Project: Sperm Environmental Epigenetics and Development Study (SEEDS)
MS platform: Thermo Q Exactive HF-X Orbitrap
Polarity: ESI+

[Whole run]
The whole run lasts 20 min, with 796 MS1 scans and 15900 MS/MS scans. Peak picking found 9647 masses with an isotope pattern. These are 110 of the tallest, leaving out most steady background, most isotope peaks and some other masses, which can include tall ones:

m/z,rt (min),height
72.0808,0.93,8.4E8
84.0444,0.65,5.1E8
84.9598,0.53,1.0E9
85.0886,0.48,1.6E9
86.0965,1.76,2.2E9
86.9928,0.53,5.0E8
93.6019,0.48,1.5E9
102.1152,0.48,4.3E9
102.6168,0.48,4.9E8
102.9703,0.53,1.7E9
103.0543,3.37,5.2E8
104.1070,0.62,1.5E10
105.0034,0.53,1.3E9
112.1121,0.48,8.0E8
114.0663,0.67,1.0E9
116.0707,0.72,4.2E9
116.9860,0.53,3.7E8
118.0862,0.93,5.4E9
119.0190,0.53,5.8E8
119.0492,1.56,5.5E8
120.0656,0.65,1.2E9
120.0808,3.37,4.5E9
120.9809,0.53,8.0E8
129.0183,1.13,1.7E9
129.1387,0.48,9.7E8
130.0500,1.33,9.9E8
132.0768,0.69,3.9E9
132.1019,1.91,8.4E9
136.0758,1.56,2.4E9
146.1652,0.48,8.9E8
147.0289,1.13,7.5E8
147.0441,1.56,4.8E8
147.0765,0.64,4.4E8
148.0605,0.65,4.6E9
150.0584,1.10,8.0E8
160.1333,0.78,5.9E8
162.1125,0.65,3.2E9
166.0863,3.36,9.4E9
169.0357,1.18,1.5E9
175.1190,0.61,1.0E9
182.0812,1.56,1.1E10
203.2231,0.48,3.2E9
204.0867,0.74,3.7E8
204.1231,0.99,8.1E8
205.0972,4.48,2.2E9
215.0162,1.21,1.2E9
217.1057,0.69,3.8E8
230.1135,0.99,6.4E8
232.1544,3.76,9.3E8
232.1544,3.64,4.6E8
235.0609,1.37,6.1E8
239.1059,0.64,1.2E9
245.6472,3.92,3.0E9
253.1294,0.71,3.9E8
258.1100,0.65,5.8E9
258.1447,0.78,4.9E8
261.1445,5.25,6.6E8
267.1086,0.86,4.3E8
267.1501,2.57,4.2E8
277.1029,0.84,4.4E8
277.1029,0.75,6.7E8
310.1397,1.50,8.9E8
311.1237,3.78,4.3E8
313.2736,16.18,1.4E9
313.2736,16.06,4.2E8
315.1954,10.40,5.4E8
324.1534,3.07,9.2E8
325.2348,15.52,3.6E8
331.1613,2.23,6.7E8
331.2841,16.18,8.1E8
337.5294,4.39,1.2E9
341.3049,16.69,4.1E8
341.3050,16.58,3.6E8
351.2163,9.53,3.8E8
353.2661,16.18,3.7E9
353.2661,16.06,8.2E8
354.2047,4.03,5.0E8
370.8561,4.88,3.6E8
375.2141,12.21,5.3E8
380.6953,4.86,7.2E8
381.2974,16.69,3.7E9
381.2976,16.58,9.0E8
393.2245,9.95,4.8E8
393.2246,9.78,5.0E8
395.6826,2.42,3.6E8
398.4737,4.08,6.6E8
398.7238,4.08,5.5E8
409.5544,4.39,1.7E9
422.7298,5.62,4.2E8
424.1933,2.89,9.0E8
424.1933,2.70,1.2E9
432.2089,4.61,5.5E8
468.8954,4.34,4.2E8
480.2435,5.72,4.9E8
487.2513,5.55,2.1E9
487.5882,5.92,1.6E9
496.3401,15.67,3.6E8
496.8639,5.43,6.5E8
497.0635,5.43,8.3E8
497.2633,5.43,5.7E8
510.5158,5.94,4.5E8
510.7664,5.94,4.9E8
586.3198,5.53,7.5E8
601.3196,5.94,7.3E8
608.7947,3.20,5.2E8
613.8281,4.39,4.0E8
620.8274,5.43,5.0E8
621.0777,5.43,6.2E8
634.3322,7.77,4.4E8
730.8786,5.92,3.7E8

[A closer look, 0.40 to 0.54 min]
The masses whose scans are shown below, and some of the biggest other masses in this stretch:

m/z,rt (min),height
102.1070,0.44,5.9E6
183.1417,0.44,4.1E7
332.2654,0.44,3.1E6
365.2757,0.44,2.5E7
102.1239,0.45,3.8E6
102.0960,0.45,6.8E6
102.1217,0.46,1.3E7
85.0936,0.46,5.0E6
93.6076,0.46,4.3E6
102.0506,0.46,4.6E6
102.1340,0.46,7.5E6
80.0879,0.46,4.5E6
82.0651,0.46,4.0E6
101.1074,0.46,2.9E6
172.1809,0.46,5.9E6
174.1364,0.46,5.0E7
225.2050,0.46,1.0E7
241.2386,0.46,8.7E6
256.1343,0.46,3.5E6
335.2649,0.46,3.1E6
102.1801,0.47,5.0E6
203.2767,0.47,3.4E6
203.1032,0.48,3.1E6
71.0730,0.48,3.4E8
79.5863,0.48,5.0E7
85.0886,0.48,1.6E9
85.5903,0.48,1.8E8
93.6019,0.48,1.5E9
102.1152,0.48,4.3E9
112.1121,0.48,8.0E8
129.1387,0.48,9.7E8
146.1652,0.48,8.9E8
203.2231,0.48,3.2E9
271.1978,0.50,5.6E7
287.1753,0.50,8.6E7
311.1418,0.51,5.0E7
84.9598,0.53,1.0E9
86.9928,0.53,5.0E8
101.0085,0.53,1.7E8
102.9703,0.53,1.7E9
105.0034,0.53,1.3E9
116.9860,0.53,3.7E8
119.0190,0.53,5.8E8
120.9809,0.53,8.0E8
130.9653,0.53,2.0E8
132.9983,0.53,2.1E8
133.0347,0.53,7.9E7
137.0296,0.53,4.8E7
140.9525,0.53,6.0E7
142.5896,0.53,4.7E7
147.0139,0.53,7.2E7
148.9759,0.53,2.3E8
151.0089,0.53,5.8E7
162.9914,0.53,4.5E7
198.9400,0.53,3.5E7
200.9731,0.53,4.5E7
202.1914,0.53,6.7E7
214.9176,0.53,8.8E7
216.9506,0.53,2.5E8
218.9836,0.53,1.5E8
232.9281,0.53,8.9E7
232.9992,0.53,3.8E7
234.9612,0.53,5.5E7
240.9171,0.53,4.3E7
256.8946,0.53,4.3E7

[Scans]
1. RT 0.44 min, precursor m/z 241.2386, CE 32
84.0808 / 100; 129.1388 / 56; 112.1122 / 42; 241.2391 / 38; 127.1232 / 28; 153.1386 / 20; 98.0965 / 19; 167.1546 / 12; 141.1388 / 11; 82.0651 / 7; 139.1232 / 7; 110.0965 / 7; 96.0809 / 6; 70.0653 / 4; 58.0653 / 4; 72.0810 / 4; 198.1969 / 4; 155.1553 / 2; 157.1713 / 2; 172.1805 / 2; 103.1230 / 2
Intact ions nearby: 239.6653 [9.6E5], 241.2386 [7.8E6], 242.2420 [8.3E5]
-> Ion formula C13H29N4+; adduct and structure open. Confidence 0.98.
Annotated peaks: m/z 70.0653 C4H8N+ loss of C9H21N3; m/z 82.0651 C5H8N+ loss of C8H21N3; m/z 84.0808 C5H10N+ loss of C8H19N3; m/z 96.0809 C6H10N+ loss of C7H19N3; m/z 98.0965 C6H12N+ loss of C7H17N3; m/z 110.0965 C7H12N+ loss of C6H17N3; m/z 112.1122 C7H14N+ loss of C6H15N3; m/z 127.1232 C7H15N2+ loss of C6H14N2; m/z 129.1388 C7H17N2+ loss of C6H12N2; m/z 139.1232 C8H15N2+ loss of C5H14N2; m/z 141.1388 C8H17N2+ loss of C5H12N2; m/z 153.1386 C9H17N2+ loss of C4H12N2; m/z 167.1546 C10H19N2+ loss of C3H10N2; m/z 241.2391 C13H29N4+ (precursor)

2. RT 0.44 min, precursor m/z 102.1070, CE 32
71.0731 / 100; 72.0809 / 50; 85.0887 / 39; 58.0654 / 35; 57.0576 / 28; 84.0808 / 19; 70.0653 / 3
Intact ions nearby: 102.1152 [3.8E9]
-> Unassigned. The spectrum may be mixed.

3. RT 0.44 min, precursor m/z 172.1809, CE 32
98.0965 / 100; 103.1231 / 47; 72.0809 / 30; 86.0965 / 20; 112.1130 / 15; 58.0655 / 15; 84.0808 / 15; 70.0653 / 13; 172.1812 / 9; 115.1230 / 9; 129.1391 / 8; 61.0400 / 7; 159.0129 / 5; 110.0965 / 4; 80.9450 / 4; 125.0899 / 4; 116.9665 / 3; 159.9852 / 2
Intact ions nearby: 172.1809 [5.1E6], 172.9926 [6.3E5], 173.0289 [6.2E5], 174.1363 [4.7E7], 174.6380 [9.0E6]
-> C9H22N3+; most likely C9H21N3 as [M+H]+. No structure assigned. Confidence 0.84.
Annotated peaks: m/z 58.0655 C3H8N+ loss of C6H14N2; m/z 70.0653 C4H8N+ loss of C5H14N2; m/z 72.0809 C4H10N+ loss of C5H12N2; m/z 84.0808 C5H10N+ loss of C4H12N2; m/z 86.0965 C5H12N+ loss of C4H10N2; m/z 98.0965 C6H12N+ loss of C3H10N2; m/z 103.1231 C5H15N2+ loss of C4H7N; m/z 112.1130 C7H14N+ loss of C2H8N2; m/z 115.1230 C6H15N2+ loss of C3H7N; m/z 129.1391 C7H17N2+ loss of C2H5N; m/z 172.1812 C9H22N3+ (precursor)

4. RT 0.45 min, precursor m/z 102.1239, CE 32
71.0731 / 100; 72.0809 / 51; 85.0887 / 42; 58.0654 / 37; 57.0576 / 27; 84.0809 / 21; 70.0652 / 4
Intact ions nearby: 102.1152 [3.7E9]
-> Not annotated. The spectrum may be mixed.

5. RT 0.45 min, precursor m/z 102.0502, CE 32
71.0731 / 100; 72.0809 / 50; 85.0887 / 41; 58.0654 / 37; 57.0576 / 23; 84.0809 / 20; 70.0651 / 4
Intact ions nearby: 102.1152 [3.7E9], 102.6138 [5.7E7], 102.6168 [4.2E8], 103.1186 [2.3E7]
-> No annotation. The spectrum may be mixed.

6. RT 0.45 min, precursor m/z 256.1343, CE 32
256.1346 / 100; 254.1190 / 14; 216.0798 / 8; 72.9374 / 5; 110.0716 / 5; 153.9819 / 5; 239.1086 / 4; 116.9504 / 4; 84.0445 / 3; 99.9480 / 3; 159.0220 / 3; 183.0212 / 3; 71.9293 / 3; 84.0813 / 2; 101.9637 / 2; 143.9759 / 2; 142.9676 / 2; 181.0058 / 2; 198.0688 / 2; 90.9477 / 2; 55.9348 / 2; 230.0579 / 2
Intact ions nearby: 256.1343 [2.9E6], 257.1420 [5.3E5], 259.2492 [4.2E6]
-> Likely iron adduct ion: FeC10H24N4+. Confidence 0.82.

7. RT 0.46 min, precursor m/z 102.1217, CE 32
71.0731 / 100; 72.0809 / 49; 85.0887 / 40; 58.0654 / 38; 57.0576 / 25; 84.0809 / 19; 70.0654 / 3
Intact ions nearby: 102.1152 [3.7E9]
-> Unknown. The spectrum may be mixed.

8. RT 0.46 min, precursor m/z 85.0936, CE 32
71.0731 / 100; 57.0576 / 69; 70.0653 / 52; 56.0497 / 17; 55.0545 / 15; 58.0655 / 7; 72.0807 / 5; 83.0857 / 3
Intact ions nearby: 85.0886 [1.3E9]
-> Not annotated. The spectrum may be mixed.

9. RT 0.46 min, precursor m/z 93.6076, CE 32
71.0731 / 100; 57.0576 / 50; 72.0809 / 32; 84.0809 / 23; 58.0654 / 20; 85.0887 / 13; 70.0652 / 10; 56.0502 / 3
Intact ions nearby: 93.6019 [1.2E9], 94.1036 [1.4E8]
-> Unassigned. The spectrum may be mixed.

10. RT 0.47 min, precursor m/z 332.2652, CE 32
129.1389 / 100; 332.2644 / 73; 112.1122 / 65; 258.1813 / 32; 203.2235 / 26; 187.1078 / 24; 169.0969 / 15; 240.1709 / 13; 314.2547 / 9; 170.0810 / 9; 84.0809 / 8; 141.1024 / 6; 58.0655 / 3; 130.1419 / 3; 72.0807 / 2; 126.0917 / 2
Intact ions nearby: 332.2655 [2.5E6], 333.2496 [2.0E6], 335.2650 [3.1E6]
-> Tentatively NCCCNCCCCNCCCNC(=O)CCC(N)C(=O)O (C15H33N5O3, [M+H]+). Confidence 0.67. Class: Carboxylic acids and derivatives.
Annotated peaks: m/z 84.0809 C5H10N+; m/z 112.1122 C7H14N+; m/z 129.1389 C7H17N2+; m/z 141.1024 C7H13N2O+ loss of C8H21N3O2; m/z 169.0969 C8H13N2O2+; m/z 170.0810 C8H12NO3+; m/z 187.1078 C8H15N2O3+ loss of C7H19N3; m/z 203.2235 C10H27N4+ loss of C5H7NO3; m/z 240.1709 C12H22N3O2+; m/z 258.1813 C12H24N3O3+ loss of C3H10N2; m/z 314.2547 C15H32N5O2+ loss of H2O; m/z 332.2644 C15H34N5O3+ (precursor)
Candidates for C15H33N5O3 [M+H]+, with the chance of each: NCCCNCCCCNCCCNC(=O)CCC(N)C(=O)O: 0.67; other: 0.33

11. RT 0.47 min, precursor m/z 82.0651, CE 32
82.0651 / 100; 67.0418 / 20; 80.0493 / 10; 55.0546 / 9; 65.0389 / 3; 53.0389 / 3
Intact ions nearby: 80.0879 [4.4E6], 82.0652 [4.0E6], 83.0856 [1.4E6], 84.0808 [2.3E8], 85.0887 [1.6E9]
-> Ion formula C5H8N+; adduct and structure open. May be an in-source fragment. Confidence 0.95.
Annotated peaks: m/z 53.0389 C4H5+ loss of CH3N; m/z 55.0546 C4H7+ loss of HCN; m/z 65.0389 C5H5+ loss of NH3; m/z 82.0651 C5H8N+ (precursor)

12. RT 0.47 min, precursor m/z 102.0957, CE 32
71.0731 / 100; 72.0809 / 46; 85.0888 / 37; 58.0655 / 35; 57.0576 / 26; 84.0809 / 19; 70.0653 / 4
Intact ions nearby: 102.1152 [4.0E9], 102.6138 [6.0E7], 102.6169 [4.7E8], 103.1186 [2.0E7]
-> No confident match or formula. The spectrum may be mixed.

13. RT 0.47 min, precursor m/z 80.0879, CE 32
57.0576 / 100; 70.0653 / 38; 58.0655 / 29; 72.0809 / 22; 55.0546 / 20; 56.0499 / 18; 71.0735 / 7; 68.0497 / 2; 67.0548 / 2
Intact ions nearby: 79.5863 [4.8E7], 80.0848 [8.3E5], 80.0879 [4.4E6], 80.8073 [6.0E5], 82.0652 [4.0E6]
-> Not annotated. The spectrum may be mixed.

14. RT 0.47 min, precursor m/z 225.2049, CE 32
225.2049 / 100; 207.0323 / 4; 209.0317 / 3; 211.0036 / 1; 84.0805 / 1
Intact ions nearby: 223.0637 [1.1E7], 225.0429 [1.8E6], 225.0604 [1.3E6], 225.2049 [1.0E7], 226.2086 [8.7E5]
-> Ion formula C10H26N4Na+; adduct and structure open. Another ion of the same compound would help confirm this.

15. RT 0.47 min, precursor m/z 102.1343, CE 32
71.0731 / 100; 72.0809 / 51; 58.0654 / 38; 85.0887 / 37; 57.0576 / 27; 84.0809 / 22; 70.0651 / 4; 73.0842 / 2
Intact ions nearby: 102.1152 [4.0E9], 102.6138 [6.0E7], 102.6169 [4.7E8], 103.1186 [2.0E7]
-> Not annotated. The spectrum may be mixed.

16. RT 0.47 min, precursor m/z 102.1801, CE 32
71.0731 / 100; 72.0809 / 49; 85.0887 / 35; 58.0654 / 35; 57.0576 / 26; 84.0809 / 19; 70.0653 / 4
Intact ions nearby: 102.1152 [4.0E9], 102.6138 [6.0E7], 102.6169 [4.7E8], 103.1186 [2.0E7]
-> Not annotated. The spectrum may be mixed.

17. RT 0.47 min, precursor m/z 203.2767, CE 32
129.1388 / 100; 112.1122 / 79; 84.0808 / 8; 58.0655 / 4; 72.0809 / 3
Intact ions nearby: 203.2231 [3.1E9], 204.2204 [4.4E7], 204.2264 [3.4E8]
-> Not annotated. The spectrum may be mixed.

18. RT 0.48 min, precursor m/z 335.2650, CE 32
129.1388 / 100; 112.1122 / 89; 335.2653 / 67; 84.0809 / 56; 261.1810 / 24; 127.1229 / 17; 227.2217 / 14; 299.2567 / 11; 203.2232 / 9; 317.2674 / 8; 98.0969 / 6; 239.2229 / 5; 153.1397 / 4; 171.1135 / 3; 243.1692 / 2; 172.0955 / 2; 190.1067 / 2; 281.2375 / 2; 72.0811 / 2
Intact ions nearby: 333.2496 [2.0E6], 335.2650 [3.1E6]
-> C15H35N4O4+; most likely C15H34N4O4 as [M+H]+. No structure assigned. Confidence 0.88.
Annotated peaks: m/z 84.0809 C5H10N+; m/z 98.0969 C6H12N+; m/z 112.1122 C7H14N+; m/z 127.1229 C7H15N2+; m/z 129.1388 C7H17N2+; m/z 203.2232 C10H27N4+ loss of C5H8O4; m/z 239.2229 C13H27N4+; m/z 261.1810 C12H25N2O4+ loss of C3H10N2; m/z 335.2653 C15H35N4O4+ (precursor)
Candidates for C15H34N4O4 [M+H]+, with the chance of each: NCCCNCCCCNCCCNC1OCC(O)C(O)C1O (in silico): 0.06; NCCCNCCCCNCCCNC1OC(CO)C(O)C1O (in silico): 0.06; other: 0.88

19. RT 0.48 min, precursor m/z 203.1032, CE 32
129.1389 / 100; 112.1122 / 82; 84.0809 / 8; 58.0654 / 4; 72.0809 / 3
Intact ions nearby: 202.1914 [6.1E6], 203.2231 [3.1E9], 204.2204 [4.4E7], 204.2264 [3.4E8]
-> Small ions: 84.0809 C5H10N+. The spectrum may be mixed.

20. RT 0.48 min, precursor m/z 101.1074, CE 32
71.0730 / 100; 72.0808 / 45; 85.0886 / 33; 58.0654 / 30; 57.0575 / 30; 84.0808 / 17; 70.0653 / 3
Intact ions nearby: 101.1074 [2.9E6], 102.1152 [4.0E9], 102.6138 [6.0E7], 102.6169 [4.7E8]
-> Small ions: 84.0808 C5H10N+, 72.0808 C4H10N+, 58.0654 C3H8N+. Often a marker: 84.0808 (lysine or pipecolate immonium); isomers are possible. The spectrum may be mixed.

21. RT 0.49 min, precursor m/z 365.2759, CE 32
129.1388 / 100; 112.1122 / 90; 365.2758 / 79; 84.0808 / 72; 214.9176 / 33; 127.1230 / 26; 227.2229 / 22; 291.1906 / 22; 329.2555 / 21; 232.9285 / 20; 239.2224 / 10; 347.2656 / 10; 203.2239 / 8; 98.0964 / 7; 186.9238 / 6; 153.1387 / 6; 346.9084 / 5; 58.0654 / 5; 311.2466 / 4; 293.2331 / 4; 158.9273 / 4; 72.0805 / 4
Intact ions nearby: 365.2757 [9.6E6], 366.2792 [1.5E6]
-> C16H37N4O5+; most likely C16H36N4O5 as [M+H]+. No structure assigned. Confidence 0.97. Class: Organooxygen compounds.
Annotated peaks: m/z 58.0654 C3H8N+; m/z 84.0808 C5H10N+; m/z 98.0964 C6H12N+; m/z 112.1122 C7H14N+; m/z 127.1230 C7H15N2+; m/z 129.1388 C7H17N2+; m/z 153.1387 C9H17N2+; m/z 203.2239 C10H27N4+ loss of C6H10O5; m/z 227.2229 C12H27N4+ loss of C4H10O5; m/z 239.2224 C13H27N4+; m/z 291.1906 C13H27N2O5+ loss of C3H10N2; m/z 329.2555 C16H33N4O3+ loss of 2 H2O; m/z 347.2656 C16H35N4O4+ loss of H2O; m/z 365.2758 C16H37N4O5+ (precursor)

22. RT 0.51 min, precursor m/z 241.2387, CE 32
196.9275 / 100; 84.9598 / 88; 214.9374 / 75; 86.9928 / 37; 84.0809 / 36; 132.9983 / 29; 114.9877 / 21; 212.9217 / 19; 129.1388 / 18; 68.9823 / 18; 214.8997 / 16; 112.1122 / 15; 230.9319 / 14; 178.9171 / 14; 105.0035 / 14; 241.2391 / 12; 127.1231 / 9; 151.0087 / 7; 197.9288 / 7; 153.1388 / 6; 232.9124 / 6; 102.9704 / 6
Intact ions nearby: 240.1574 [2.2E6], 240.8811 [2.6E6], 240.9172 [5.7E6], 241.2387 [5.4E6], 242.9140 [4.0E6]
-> Ion formula C13H29N4+; adduct and structure open. A better scan would help confirm this. Much of the strong signal is not assigned to this ion. The spectrum may be mixed.

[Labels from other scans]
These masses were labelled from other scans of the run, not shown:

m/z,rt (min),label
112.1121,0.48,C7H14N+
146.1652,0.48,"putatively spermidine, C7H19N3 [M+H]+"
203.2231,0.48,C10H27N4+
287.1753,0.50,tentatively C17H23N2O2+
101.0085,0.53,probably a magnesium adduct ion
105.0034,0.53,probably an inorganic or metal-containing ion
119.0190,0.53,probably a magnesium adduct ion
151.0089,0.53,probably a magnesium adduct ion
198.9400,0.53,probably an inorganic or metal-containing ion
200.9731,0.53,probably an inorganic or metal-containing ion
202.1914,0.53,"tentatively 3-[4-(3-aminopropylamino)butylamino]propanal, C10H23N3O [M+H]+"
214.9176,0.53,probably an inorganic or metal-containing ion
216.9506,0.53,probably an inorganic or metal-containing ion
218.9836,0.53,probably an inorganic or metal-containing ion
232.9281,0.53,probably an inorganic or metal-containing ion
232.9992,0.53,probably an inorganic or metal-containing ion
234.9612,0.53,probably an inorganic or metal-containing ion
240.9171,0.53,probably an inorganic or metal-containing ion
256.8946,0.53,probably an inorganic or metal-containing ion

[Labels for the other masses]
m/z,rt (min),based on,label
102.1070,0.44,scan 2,unknown
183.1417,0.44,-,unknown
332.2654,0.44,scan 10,"tentatively NCCCNCCCCNCCCNC(=O)CCC(N)C(=O)O, C15H33N5O3 [M+H]+"
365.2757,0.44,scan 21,probably C16H36N4O5 [M+H]+
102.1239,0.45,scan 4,unknown
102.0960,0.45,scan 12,unknown
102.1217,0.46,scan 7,unknown
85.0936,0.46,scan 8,unknown
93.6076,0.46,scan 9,unknown
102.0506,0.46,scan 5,unknown
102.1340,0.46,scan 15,unknown
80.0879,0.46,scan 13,unknown
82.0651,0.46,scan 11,probably C5H8N+
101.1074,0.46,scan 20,unknown
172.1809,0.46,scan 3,probably C9H21N3 [M+H]+
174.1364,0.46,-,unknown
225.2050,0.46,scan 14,probably C10H26N4Na+
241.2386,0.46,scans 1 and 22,C13H29N4+
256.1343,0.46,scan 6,probably an iron adduct ion
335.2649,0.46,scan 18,probably C15H34N4O4 [M+H]+
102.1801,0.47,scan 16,unknown
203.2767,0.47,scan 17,unknown
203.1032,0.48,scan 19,unknown
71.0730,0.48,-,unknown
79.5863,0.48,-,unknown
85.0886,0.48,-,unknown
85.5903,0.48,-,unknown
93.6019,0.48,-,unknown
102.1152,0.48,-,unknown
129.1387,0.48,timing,probably [M+H-NH3]+ of the molecule that gives 146.1652 (putatively spermidine)
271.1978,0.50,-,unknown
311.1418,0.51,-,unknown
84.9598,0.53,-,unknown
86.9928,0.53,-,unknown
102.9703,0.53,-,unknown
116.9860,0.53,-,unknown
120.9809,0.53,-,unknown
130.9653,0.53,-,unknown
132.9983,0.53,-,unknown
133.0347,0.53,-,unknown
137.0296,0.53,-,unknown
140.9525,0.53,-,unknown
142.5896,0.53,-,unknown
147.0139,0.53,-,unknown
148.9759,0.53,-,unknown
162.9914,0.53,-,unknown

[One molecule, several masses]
- At 0.48 min, 2 masses probably come from one molecule, putatively spermidine (C7H19N3): 146.1652 [M+H]+ and 129.1387 [M+H-NH3]+.